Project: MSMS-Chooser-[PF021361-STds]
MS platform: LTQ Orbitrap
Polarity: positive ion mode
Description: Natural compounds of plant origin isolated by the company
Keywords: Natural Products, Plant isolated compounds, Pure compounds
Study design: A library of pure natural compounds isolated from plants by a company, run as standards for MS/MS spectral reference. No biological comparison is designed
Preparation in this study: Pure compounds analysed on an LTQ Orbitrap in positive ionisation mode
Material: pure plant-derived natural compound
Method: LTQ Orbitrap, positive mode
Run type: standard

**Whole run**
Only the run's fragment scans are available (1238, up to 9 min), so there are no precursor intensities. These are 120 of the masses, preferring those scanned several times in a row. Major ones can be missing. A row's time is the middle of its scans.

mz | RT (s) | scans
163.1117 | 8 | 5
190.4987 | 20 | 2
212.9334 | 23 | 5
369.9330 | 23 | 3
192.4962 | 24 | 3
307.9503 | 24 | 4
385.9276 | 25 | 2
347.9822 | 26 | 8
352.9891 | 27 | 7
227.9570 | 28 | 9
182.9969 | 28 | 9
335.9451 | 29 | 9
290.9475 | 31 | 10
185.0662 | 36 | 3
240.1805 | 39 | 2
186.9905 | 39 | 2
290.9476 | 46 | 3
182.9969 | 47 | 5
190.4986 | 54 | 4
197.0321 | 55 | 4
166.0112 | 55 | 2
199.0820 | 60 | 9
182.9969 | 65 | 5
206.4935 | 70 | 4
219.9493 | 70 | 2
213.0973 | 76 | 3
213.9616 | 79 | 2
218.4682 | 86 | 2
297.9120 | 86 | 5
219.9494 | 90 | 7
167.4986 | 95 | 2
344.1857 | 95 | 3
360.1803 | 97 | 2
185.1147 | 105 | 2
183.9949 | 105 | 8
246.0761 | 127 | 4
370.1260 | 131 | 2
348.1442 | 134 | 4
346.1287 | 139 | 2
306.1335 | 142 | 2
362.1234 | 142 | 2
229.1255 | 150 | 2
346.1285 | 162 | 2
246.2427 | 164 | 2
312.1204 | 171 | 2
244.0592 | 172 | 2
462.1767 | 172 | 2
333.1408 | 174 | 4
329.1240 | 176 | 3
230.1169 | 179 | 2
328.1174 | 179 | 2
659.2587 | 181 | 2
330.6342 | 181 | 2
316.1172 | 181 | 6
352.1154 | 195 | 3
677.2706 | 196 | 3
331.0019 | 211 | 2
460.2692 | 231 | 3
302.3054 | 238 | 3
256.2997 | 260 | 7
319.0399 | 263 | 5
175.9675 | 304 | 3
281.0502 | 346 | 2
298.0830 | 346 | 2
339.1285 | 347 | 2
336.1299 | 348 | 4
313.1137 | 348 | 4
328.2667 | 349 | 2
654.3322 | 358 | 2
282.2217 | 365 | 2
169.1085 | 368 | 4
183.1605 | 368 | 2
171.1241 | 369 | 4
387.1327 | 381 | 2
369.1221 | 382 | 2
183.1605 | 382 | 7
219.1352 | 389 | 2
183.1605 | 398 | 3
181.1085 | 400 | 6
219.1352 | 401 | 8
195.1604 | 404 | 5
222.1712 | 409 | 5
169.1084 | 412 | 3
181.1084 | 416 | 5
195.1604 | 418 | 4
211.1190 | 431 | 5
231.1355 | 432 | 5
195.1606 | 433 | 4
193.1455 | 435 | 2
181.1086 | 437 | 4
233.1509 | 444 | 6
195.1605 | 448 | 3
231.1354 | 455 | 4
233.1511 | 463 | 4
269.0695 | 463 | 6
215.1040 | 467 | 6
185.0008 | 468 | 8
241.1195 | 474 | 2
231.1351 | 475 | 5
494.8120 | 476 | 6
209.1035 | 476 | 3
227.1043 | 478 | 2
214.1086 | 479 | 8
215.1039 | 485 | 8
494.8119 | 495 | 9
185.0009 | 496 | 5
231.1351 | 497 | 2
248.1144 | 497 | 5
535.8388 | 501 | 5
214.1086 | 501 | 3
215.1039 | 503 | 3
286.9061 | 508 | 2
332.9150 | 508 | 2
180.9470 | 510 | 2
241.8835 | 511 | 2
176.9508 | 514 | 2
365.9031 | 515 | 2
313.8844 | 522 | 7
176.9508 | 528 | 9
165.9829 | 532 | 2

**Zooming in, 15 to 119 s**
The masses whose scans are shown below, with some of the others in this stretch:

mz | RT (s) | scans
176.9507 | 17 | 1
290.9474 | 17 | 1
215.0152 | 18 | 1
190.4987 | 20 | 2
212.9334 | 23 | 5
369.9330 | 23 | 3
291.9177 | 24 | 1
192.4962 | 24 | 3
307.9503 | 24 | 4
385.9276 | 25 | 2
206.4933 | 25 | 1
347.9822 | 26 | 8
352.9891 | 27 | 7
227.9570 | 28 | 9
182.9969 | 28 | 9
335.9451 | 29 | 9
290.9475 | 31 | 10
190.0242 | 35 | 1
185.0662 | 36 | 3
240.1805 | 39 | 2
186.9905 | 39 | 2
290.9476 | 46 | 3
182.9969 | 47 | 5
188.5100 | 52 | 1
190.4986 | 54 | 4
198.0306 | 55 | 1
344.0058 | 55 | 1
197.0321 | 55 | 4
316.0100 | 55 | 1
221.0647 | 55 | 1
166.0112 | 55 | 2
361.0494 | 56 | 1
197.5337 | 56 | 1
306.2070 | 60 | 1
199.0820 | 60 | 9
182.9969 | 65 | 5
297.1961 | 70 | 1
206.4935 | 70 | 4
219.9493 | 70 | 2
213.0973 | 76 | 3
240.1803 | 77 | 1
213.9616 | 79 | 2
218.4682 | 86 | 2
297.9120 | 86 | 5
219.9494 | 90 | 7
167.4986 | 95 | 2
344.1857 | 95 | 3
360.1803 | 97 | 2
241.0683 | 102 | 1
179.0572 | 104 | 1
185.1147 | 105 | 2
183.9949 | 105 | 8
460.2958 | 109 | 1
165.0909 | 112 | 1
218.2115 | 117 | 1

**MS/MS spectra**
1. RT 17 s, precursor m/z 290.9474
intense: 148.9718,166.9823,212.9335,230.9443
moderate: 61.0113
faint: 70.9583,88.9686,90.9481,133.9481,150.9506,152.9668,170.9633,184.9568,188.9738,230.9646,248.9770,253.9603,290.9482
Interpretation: Reads as inorganic or metal-containing ion. (p = 0.80)

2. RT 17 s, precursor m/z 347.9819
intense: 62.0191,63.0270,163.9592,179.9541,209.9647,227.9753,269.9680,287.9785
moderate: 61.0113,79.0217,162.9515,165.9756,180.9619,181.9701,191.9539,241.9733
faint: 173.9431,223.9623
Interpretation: Reads as inorganic or metal-containing ion. (p = 0.80)

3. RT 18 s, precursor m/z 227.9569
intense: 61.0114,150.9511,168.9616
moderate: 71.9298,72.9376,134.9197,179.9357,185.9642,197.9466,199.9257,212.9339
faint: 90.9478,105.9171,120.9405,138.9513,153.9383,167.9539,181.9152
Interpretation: Reads as inorganic or metal-containing ion. (p = 0.80)

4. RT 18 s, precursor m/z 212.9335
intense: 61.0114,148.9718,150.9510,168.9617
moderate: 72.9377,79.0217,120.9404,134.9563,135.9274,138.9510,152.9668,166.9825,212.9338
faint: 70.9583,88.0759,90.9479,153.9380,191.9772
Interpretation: Reads as inorganic or metal-containing ion. (p = 0.80)

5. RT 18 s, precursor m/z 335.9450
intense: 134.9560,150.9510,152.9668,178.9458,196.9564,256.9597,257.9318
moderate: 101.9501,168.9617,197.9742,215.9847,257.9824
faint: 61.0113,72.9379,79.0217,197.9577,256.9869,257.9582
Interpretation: Reads as inorganic or metal-containing ion. (p = 0.80)

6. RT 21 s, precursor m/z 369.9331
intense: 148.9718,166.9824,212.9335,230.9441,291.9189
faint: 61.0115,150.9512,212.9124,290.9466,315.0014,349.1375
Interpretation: Reads as inorganic or metal-containing ion. (p = 0.80)

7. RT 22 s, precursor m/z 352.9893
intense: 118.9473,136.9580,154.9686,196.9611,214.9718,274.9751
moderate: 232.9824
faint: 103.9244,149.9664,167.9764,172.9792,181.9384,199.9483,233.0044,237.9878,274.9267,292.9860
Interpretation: Reads as inorganic or metal-containing ion. (p = 0.80)

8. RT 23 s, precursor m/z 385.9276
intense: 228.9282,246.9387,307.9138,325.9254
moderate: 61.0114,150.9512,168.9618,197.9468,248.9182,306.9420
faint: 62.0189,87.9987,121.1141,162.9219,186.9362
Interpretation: Reads as inorganic or metal-containing ion. (p = 0.80)

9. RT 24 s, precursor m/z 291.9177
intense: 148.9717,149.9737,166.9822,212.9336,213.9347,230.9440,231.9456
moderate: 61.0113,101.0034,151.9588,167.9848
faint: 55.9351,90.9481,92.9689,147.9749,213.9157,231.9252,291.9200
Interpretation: Reads as inorganic or metal-containing ion. (p = 0.80)

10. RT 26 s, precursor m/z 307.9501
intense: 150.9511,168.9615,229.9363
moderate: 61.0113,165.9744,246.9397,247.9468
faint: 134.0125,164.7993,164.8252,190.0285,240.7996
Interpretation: Reads as inorganic or metal-containing ion. (p = 0.80)

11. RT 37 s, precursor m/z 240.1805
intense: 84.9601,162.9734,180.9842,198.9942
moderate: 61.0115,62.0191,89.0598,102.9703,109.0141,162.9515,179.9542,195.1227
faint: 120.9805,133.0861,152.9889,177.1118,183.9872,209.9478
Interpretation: Precursor loses C2H7N to 195.1227.

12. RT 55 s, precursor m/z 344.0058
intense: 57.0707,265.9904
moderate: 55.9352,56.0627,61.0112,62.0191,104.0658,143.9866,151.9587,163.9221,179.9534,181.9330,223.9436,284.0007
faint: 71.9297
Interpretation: Low-mass fragments fit 57.0707 C4H9+. Ranked ion formulas (unconfirmed): C7H15NNaO9S2+ 0.17.

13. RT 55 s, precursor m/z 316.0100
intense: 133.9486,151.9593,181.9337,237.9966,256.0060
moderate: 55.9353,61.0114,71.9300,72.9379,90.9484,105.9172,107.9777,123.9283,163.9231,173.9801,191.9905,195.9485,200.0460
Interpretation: Reads as inorganic or metal-containing ion. (p = 0.80)

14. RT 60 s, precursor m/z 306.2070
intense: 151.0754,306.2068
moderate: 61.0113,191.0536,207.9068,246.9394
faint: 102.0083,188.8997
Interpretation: Tentative composition C18H28NO3+. A better scan would help confirm this.

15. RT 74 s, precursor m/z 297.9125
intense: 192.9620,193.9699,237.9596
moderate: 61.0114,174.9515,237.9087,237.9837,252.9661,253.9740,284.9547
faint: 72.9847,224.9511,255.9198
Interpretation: Reads as inorganic or metal-containing ion. (p = 0.80)

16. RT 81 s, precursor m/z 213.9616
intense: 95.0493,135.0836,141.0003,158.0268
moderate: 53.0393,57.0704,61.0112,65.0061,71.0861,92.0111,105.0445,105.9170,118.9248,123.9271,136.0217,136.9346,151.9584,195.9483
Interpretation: Unknown.

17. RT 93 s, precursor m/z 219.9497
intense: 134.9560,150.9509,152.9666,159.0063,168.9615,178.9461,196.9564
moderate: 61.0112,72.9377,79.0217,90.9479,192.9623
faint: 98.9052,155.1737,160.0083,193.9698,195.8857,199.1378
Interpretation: Reads as inorganic or metal-containing ion. (p = 0.80)

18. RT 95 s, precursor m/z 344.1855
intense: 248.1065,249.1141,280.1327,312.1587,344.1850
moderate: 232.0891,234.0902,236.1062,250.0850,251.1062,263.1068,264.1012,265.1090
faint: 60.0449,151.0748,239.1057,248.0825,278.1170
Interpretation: The ion is C20H26NO4+. (p = 0.97).
Annotated peaks: 344.1850 precursor | 312.1587 C19H22NO3+ | 280.1327 C18H18NO2+ | 264.1012 C17H14NO2+ | 263.1068 C18H15O2+ | 251.1062 C17H15O2+ | 249.1141 C14H17O4+ | 248.1065 C17H14NO+

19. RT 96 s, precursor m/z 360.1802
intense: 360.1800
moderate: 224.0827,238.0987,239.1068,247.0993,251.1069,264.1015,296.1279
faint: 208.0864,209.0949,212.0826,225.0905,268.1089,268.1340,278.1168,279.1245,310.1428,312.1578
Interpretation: Likely formula C20H25NO5 ([M+H]+, ion C20H26NO5+). (p = 0.94).
Annotated peaks: 360.1800 precursor | 312.1578 C19H22NO3+ | 310.1428 C19H20NO3+ | 296.1279 C18H18NO3+ | 279.1245 C15H19O5+ | 278.1168 C18H16NO2+ | 268.1340 C17H18NO2+ | 264.1015 C17H14NO2+ | 251.1069 C17H15O2+ | 239.1068 C16H15O2+ | 225.0905 C15H13O2+ | 209.0949 C15H13O+

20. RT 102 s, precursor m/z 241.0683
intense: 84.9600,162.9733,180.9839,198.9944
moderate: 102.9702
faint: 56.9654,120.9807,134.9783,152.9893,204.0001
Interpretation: Reads as inorganic or metal-containing ion. (p = 0.80)

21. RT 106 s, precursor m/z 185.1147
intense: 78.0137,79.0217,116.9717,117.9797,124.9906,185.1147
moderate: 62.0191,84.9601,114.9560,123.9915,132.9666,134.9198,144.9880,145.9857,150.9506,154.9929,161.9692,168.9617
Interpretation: Reads as inorganic or metal-containing ion. A better scan would help confirm this. (p = 0.77)

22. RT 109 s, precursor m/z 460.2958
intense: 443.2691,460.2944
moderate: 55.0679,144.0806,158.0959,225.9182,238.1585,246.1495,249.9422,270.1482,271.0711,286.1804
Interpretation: Tentative composition C29H38N3O2+. (p = 0.59).
Annotated peaks: 460.2944 precursor | 443.2691 C29H35N2O2+ | 286.1804 C18H24NO2+ | 270.1482 C17H20NO2+ | 246.1495 C15H20NO2+ | 238.1585 C17H20N+ | 158.0959 C11H12N+ | 144.0806 C10H10N+

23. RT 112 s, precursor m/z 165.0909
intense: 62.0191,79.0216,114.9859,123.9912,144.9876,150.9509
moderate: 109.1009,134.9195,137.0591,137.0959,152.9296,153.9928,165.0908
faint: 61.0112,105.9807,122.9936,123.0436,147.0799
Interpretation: Likely formula C10H12O2 ([M+H]+, ion C10H13O2+). Some main peaks are unassigned, so the spectrum may be mixed.

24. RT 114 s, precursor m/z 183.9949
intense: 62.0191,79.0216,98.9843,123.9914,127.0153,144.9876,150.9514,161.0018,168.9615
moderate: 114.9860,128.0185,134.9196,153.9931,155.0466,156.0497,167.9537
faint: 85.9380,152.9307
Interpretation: Reads as inorganic or metal-containing ion. (p = 0.80)

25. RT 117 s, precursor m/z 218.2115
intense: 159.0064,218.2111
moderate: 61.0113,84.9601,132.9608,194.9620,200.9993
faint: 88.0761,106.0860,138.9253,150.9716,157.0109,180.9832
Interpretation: The ion is C12H28NO2+. Some main peaks are unassigned, so the spectrum may be mixed.

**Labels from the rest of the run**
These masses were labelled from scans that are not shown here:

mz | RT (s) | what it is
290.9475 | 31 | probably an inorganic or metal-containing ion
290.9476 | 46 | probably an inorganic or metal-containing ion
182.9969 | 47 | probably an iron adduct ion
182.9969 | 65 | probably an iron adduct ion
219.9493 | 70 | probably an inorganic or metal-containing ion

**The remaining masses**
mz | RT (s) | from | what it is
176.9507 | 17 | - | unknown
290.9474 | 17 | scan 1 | probably an inorganic or metal-containing ion
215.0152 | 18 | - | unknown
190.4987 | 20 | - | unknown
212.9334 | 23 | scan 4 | probably an inorganic or metal-containing ion
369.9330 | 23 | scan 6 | probably an inorganic or metal-containing ion
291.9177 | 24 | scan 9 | probably an inorganic or metal-containing ion
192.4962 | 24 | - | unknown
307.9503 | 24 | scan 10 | probably an inorganic or metal-containing ion
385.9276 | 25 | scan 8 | probably an inorganic or metal-containing ion
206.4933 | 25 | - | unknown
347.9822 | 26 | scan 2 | probably an inorganic or metal-containing ion
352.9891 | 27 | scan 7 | probably an inorganic or metal-containing ion
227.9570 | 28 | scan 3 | probably an inorganic or metal-containing ion
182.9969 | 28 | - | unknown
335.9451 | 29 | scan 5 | probably an inorganic or metal-containing ion
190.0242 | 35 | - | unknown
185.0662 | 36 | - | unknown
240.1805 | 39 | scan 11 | unknown
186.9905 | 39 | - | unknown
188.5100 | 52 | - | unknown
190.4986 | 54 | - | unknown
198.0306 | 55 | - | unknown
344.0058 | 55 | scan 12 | unknown
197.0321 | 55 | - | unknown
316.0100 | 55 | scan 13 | probably an inorganic or metal-containing ion
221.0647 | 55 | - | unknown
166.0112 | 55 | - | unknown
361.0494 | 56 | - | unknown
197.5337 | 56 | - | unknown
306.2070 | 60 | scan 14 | tentatively C18H28NO3+
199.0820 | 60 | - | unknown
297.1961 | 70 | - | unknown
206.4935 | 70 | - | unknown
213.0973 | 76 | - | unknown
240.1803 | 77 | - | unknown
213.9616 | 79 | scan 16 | unknown
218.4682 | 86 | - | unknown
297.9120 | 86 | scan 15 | probably an inorganic or metal-containing ion
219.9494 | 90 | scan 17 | probably an inorganic or metal-containing ion
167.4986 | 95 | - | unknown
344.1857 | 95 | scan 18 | C20H26NO4+
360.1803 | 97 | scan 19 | probably C20H25NO5 [M+H]+
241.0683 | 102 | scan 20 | probably an inorganic or metal-containing ion
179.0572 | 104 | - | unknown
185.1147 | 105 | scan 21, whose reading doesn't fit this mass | unknown
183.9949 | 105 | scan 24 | probably an inorganic or metal-containing ion
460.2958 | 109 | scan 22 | tentatively C29H38N3O2+
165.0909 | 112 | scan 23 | probably C10H12O2 [M+H]+ (the spectrum may be mixed)
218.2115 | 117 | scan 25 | probably C12H28NO2+ (the spectrum may be mixed)